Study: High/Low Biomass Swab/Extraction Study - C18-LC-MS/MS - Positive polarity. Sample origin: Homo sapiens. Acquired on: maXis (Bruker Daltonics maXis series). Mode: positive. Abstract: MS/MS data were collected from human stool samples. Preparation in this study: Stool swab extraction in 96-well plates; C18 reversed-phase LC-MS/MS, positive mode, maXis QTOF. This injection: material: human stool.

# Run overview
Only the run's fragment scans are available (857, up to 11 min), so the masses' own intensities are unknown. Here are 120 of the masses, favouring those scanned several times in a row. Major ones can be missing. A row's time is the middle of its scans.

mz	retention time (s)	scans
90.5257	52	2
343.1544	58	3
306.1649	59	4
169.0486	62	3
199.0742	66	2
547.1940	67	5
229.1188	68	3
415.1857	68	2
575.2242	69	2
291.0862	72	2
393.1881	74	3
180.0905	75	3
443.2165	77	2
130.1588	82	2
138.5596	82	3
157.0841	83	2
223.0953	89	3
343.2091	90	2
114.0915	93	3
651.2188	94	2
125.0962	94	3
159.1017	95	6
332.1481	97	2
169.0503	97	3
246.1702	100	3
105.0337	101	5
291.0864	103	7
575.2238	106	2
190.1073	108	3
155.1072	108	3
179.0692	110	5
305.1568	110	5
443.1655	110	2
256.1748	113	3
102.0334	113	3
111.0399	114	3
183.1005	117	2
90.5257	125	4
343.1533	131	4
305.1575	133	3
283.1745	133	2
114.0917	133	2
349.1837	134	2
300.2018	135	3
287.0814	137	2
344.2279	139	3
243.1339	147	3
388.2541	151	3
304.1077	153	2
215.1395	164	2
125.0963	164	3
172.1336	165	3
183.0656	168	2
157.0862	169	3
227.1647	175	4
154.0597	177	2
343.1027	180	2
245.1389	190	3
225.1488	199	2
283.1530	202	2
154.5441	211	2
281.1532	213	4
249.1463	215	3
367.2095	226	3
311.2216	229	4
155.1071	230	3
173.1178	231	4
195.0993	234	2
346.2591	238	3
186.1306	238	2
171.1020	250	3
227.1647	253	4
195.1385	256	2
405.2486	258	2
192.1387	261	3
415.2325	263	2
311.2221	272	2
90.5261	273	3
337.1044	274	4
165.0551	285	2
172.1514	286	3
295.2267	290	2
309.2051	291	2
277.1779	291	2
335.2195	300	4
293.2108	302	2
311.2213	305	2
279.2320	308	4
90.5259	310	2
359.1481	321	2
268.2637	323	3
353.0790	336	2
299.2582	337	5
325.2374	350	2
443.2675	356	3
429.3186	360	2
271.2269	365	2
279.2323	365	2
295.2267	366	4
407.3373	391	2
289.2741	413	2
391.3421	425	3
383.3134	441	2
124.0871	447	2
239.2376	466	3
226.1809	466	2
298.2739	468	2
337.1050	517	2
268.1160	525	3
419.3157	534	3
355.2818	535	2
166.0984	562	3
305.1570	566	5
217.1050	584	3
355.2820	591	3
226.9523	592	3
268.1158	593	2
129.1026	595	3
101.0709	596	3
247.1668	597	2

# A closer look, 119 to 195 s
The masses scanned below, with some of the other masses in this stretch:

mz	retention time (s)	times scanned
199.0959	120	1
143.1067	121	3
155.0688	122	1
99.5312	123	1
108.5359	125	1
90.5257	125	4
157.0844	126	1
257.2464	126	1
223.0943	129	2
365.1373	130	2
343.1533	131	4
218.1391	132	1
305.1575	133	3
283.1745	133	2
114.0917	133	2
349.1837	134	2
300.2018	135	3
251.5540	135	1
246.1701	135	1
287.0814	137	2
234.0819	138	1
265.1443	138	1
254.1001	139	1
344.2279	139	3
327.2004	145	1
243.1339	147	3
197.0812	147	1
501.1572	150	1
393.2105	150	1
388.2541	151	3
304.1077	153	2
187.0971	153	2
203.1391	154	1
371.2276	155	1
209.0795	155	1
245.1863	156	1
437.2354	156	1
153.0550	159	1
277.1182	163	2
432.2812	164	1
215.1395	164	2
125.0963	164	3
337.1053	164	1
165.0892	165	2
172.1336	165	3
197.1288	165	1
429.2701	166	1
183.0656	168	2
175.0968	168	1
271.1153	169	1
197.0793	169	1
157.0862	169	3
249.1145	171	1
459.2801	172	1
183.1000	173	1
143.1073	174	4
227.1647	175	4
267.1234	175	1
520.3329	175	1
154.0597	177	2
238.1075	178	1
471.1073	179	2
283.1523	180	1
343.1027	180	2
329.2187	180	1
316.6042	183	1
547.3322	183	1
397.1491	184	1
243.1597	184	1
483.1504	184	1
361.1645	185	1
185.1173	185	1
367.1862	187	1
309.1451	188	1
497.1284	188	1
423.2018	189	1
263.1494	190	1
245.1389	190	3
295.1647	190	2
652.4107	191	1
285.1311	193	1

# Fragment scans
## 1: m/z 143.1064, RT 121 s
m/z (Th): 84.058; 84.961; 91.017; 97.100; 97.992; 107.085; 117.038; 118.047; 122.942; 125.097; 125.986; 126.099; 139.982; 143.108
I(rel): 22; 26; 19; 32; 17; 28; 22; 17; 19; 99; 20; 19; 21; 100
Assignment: The ion is C8H15O2+.

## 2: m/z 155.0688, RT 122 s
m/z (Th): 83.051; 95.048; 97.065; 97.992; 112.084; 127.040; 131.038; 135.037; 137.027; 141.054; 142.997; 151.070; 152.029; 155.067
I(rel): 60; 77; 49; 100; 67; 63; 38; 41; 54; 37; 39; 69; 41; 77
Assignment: Neutral losses: C2H4O2 to 95.048.

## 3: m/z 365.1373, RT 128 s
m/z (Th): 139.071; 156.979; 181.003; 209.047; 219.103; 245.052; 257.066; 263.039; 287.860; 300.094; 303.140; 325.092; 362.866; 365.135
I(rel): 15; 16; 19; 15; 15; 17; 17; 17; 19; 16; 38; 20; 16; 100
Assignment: Ion formula probably C20H22NaO5+. Another ion of the same compound would help confirm this. Much of the strong signal is not assigned to this ion.

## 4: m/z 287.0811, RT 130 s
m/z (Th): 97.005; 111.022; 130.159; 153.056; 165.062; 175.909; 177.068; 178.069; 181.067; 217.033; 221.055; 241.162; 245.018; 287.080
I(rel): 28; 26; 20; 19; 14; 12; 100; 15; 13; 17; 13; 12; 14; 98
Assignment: Ion formula probably C9H21O6P2+. This scan alone may not settle the call.

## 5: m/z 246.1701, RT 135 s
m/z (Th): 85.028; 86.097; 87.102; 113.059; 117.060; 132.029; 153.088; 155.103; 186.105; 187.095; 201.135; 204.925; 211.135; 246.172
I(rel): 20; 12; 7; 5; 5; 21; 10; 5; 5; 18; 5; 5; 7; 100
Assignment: Ion formula probably C12H24NO4+. This scan alone may not settle the call.

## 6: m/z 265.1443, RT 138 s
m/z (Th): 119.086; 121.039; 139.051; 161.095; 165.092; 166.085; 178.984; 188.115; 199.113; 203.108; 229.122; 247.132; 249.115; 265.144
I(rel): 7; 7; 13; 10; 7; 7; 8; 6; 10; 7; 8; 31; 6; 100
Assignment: Neutral losses: H2O to 247.132, 2 H2O to 229.122, C6H10O4 to 119.086. Small ions: 119.086 C9H11+.

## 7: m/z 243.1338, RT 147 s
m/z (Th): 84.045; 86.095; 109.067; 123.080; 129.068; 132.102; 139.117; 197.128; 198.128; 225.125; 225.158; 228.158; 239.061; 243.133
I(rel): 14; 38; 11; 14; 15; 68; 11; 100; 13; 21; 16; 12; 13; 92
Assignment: C11H19N2O4+; most likely C11H18N2O4 as [M+H]+. No structure assigned. Class: Carboxylic acids and derivatives.
Chance of each structure for C11H18N2O4 [M+H]+:
Pyroglutamylleucine, CC(C)CC(NC(=O)C1CCC(=O)N1)C(=O)O: 38%
PyroglutamylIsoleucine, CCC(C)C(NC(=O)C1CCC(=O)N1)C(=O)O: 8%
2-[(5-oxopyrrolidine-2-carbonyl)amino]hexanoic acid, CCCCC(NC(=O)C1CCC(=O)N1)C(=O)O: 4%
not listed: 50%

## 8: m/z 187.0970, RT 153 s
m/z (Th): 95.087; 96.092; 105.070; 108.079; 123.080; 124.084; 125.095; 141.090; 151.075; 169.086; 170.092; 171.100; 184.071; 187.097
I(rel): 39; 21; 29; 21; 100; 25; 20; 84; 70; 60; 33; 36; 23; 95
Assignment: The ion is C9H15O4+.

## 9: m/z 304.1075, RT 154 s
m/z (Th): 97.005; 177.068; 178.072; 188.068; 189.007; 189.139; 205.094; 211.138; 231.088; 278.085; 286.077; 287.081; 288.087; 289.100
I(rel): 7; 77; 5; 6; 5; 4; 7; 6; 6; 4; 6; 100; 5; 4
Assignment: Ion formula probably C9H24NO6P2+. Another ion of the same compound would help confirm this.

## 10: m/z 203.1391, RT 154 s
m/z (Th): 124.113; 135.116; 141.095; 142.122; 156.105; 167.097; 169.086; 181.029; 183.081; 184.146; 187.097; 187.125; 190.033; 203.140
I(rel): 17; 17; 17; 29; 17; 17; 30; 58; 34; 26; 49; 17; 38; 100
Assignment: Small ions: 124.113 C8H14N+.

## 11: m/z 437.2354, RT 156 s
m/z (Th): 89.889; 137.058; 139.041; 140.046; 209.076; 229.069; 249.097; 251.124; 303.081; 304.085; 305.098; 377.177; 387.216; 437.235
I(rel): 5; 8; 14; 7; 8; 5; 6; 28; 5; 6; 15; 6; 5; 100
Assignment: Ion formula probably C18H38NaO10+. Another ion of the same compound would help confirm this.

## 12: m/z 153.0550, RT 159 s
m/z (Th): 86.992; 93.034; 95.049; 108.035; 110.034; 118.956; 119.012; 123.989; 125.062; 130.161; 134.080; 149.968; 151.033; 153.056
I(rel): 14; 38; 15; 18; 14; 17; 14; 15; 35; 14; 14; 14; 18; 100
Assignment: The ion is C8H9O3+.

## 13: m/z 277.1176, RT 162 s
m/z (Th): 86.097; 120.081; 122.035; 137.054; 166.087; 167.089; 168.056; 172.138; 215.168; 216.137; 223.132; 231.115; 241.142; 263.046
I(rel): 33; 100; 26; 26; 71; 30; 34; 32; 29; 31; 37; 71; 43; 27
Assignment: Neutral losses: HCl to 241.142. Small ions: 120.081 C8H10N+, 86.097 C5H12N+. Commonly read as 120.081 (phenylalanine immonium), 86.097 (leucine or isoleucine immonium), though other structures fit.

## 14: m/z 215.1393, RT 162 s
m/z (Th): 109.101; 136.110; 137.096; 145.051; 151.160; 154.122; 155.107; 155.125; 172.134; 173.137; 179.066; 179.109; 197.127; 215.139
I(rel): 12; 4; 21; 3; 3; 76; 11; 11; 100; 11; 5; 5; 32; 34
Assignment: C10H19N2O3+; most likely C10H18N2O3 as [M+H]+. No structure assigned.
Chance of each structure for C10H18N2O3 [M+H]+:
Dethiobiotin, CC1NC(=O)NC1CCCCCC(=O)O: 38%
2-[1-[(carbamoylamino)methyl]cyclohexyl]acetic acid, NC(=O)NCC1(CC(=O)O)CCCCC1: 16%
not listed: 46%

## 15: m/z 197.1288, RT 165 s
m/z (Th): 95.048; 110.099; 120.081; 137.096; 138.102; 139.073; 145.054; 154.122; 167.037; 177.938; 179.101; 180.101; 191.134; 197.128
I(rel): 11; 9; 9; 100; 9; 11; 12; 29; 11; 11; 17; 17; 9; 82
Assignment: Comes out with scan 14, and the two masses fit one molecule, C10H18N2O3, as [M+H]+ there and [M+H-H2O]+ here. The ion is then C10H17N2O2+.

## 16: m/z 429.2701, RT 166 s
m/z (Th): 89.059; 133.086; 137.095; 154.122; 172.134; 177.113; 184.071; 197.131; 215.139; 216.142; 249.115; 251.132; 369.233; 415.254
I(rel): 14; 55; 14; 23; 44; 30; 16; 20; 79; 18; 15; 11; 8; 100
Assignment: Elutes with scan 14, and the two masses fit one molecule, C10H18N2O3, as [M+H]+ there and [2M+H]+ here. The ion is then C20H37N4O6+.

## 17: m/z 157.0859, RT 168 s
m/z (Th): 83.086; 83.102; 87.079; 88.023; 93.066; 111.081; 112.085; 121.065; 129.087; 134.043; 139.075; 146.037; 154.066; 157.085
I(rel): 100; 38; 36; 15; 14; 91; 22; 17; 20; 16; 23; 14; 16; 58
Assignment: The ion is C8H13O3+.

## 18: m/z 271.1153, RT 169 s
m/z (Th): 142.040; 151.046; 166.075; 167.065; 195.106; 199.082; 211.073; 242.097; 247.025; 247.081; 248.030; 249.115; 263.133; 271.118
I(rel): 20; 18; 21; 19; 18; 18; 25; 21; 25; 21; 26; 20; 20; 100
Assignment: The ion is C11H20NaO6+. Another ion of the same compound would help confirm this. Much of the strong signal is not assigned to this ion.

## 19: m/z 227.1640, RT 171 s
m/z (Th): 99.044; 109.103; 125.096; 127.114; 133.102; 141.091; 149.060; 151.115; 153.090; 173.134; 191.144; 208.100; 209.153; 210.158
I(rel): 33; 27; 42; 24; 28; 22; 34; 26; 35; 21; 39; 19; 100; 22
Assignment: The ion is C13H23O3+.

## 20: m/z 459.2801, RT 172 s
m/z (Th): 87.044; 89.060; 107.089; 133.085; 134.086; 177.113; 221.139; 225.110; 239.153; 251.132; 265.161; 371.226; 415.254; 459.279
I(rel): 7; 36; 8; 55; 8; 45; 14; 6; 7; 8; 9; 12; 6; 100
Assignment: [M+H]+ of C20H42O11. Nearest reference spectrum decaethylene glycol, OCCOCCOCCOCCOCCOCCOCCOCCOCCOCCO; the fit is partial, so an isomer is as likely.

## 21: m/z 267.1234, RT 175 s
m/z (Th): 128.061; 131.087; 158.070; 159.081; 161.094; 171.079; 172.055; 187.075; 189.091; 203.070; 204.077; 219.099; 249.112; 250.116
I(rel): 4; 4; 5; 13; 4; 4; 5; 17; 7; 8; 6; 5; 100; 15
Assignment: C14H19O5+; most likely C14H18O5 as [M+H]+. No structure assigned.

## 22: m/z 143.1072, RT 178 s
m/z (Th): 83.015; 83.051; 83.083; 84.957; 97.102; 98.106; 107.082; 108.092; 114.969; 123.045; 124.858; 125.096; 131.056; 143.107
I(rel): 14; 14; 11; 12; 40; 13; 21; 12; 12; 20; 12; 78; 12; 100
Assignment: The ion is C8H15O2+.

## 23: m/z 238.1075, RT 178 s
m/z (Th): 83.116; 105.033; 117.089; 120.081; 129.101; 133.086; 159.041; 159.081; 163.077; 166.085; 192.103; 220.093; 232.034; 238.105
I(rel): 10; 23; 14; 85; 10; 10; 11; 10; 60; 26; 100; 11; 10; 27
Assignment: [M+H]+ of C12H15NO4; a weak lead is N-lactoyl-phenylalanine, CC(O)C(=O)NC(Cc1ccccc1)C(=O)O or something close to it. Class: Carboxylic acids and derivatives.
Chance of each structure for C12H15NO4 [M+H]+:
N-lactoyl-phenylalanine, CC(O)C(=O)NC(Cc1ccccc1)C(=O)O: 31%
2-[(2-methoxyacetyl)amino]-3-phenylpropanoic acid, COCC(=O)NC(Cc1ccccc1)C(=O)O: 4%
not listed: 65%

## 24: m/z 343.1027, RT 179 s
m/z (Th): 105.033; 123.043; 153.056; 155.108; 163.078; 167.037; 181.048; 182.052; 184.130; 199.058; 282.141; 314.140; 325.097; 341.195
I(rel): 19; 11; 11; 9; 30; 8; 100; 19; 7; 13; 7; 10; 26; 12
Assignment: Ion formula probably C15H19O9+.

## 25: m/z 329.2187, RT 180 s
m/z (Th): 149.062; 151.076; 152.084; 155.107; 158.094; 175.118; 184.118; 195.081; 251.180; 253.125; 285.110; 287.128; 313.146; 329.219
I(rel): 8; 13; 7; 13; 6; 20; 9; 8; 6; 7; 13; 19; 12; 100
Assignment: Ion formula probably C15H29N4O4+. This scan alone may not settle the call.

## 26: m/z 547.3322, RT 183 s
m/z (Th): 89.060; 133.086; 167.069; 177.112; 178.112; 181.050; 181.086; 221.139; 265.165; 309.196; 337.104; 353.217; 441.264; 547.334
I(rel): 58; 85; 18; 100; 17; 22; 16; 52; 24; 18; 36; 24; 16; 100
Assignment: [M+H]+ of C24H50O13, probably dodecaethylene glycol, OCCOCCOCCOCCOCCOCCOCCOCCOCCOCCOCCOCCO.
Chance of each structure for C24H50O13 [M+H]+:
dodecaethylene glycol, OCCOCCOCCOCCOCCOCCOCCOCCOCCOCCOCCOCCO: 79%
not listed: 21%

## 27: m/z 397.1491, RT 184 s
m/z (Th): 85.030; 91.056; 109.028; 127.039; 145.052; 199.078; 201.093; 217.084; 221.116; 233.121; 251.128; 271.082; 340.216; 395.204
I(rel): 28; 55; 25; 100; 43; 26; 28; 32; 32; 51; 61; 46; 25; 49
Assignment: Ion formula probably C19H25O9+.

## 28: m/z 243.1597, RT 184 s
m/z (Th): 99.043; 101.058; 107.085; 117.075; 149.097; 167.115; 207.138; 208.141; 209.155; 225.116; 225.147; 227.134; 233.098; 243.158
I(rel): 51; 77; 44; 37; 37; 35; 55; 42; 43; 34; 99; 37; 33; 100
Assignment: Ion formula probably C13H23O4+. Much of the strong signal is not assigned to this ion.

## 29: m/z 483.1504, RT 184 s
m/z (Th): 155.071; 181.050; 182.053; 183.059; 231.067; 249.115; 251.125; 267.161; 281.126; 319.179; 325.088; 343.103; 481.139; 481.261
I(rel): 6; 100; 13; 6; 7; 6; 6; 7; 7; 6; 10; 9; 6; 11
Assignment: C22H27O12+; most likely C22H26O12 as [M+H]+. No structure assigned. This scan alone may not settle the call.
Chance of each structure for C22H26O12 [M+H]+:
4-Hydroxy-2-methoxyphenol 1-O-(6-O-syringoyl)glucoside, COc1cc(O)ccc1OC1OC(COC(=O)c2cc(OC)c(O)c(OC)c2)C(O)C(O)C1O: 16%
COc1cc(OC2OC(COC(=O)c3cc(OC)c(O)c(OC)c3)C(O)C(O)C2O)ccc1O: 9%
not listed: 75%

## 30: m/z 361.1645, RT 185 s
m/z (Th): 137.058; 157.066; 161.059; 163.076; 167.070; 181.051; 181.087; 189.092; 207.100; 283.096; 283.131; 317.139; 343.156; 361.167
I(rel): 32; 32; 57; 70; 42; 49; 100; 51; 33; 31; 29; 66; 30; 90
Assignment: The ion is C20H25O6+.

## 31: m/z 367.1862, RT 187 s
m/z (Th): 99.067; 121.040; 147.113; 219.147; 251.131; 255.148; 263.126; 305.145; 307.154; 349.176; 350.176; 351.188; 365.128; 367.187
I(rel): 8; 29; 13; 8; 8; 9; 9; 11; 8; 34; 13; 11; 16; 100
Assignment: Neutral losses: H2O to 349.176.

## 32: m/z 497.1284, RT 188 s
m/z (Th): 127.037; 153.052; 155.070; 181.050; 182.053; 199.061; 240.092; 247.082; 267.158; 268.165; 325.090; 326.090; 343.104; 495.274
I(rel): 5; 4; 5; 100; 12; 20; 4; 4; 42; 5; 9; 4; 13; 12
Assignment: C22H25O13+; most likely C22H24O13 as [M+H]+. No structure assigned. Class: Tannins.
Chance of each structure for C22H24O13 [M+H]+:
COc1cc(C(=O)OCC2OC(Oc3ccc(O)c(C(=O)O)c3)C(O)C(O)C2O)cc(OC)c1O: 24%
not listed: 76%

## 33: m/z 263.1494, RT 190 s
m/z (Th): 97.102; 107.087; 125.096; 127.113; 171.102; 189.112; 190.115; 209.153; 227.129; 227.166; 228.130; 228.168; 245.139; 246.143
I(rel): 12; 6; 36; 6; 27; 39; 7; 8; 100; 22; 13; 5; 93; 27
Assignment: C12H23O6+; most likely C12H22O6 as [M+H]+. No structure assigned.

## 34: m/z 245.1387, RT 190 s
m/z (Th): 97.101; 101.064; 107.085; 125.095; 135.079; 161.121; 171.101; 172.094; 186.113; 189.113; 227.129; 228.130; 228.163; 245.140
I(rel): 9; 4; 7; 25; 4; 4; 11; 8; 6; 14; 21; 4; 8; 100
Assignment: Appears at about the same time as scan 33, and the two masses fit one molecule, C12H22O6, as [M+H]+ there and [M+H-H2O]+ here. That would make the ion C12H21O5+.

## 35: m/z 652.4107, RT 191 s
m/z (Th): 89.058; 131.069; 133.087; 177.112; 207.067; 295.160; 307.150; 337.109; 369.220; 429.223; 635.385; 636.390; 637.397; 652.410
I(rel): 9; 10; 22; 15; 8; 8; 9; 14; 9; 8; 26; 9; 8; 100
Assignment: Ion formula probably C28H62NO15+.

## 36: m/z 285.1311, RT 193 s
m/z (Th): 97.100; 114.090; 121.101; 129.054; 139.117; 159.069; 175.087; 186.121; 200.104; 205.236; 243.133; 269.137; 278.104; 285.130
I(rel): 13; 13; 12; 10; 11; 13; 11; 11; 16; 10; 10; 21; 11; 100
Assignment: Appears at about the same time as scan 33, and the two masses fit one molecule, C12H22O6, as [M+H]+ there and [M+Na]+ here. That would make the ion C12H22NaO6+.

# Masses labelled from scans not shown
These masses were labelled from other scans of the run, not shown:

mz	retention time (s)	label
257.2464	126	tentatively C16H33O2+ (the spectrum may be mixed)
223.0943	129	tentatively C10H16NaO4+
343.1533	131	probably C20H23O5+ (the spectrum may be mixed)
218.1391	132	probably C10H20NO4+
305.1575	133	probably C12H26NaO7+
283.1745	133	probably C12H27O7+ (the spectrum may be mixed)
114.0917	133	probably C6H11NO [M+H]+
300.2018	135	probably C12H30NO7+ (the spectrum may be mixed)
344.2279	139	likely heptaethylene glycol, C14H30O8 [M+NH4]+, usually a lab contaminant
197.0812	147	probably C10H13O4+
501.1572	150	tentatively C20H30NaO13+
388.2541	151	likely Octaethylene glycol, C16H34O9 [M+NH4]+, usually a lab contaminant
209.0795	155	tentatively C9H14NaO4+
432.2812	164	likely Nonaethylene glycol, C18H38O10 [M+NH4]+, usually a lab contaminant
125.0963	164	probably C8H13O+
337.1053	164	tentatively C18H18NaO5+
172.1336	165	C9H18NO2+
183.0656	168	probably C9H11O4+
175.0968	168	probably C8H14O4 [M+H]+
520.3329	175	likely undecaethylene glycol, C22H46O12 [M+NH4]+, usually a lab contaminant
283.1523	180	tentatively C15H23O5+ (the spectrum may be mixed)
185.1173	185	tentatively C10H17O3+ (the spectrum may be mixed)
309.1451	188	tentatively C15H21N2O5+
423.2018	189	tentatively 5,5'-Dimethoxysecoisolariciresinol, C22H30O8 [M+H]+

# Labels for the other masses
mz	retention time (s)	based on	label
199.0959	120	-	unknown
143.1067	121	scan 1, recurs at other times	probably C8H15O2+ (perhaps background, or a peak's tail)
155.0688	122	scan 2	unknown
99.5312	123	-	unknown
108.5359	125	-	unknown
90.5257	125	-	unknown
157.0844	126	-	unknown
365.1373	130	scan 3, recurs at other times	tentatively C20H22NaO5+ (the spectrum may be mixed) (perhaps background, or a peak's tail)
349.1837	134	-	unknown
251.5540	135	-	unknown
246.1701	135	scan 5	tentatively C12H24NO4+
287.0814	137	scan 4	tentatively C9H21O6P2+
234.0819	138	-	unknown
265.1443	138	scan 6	unknown
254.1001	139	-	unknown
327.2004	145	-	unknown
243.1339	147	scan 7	probably C11H18N2O4 [M+H]+
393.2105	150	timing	probably [M+Na]+ of the molecule that gives 388.2541 (likely Octaethylene glycol), usually a lab contaminant
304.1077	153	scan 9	tentatively C9H24NO6P2+
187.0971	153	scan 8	C9H15O4+
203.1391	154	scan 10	unknown
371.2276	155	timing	probably [M+H]+ of the molecule that gives 388.2541 (likely Octaethylene glycol), usually a lab contaminant
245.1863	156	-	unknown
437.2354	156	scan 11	tentatively C18H38NaO10+
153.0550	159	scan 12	probably C8H9O3+
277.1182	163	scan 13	unknown
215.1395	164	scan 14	probably C10H18N2O3 [M+H]+
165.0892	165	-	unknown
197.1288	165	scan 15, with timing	probably [M+H-H2O]+ of the molecule that gives 215.1395 (C10H18N2O3)
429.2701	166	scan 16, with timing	probably [2M+H]+ of the molecule that gives 215.1395 (C10H18N2O3)
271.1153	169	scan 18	probably C11H20NaO6+ (the spectrum may be mixed)
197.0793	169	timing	probably [M+Na]+ of the molecule that gives 175.0968 (C8H14O4)
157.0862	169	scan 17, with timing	probably [M+H-H2O]+ of the molecule that gives 175.0968 (C8H14O4)
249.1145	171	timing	probably [M+H-H2O]+ of the molecule that gives 267.1234 (C14H18O5)
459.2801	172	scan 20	tentatively decaethylene glycol or an isomer, C20H42O11 [M+H]+, usually a lab contaminant
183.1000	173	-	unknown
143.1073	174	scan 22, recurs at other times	probably C8H15O2+ (perhaps background, or a peak's tail)
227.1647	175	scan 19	probably C13H23O3+
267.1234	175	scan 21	probably C14H18O5 [M+H]+
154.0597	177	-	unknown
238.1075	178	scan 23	tentatively N-lactoyl-phenylalanine or an isomer, C12H15NO4 [M+H]+
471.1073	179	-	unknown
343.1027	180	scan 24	tentatively C15H19O9+
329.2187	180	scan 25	tentatively C15H29N4O4+
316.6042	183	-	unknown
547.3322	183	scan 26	likely dodecaethylene glycol, C24H50O13 [M+H]+, usually a lab contaminant
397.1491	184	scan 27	tentatively C19H25O9+
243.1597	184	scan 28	tentatively C13H23O4+ (the spectrum may be mixed)
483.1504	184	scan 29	probably C22H26O12 [M+H]+
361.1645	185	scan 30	C20H25O6+
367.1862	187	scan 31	unknown
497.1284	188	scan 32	probably C22H24O13 [M+H]+
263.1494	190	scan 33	probably C12H22O6 [M+H]+
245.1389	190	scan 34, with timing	probably [M+H-H2O]+ of the molecule that gives 263.1494 (C12H22O6)
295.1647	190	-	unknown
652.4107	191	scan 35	tentatively C28H62NO15+
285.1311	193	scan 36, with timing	probably [M+Na]+ of the molecule that gives 263.1494 (C12H22O6)

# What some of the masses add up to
- At 151 s, 3 masses probably come from one molecule, likely Octaethylene glycol (C16H34O9), usually a lab contaminant: 388.2541 [M+NH4]+, 371.2276 [M+H]+ and 393.2105 [M+Na]+.
- At 164 s, 3 masses probably come from one molecule, C10H18N2O3: 215.1395 [M+H]+, 197.1288 [M+H-H2O]+ and 429.2701 [2M+H]+.
- At 168 s, 3 masses probably come from one molecule, C8H14O4: 175.0968 [M+H]+, 197.0793 [M+Na]+ and 157.0862 [M+H-H2O]+.
- At 175 s, 2 masses probably come from one molecule, C14H18O5: 267.1234 [M+H]+ and 249.1145 [M+H-H2O]+.
- At 190 s, 3 masses probably come from one molecule, C12H22O6: 263.1494 [M+H]+, 285.1311 [M+Na]+ and 245.1389 [M+H-H2O]+.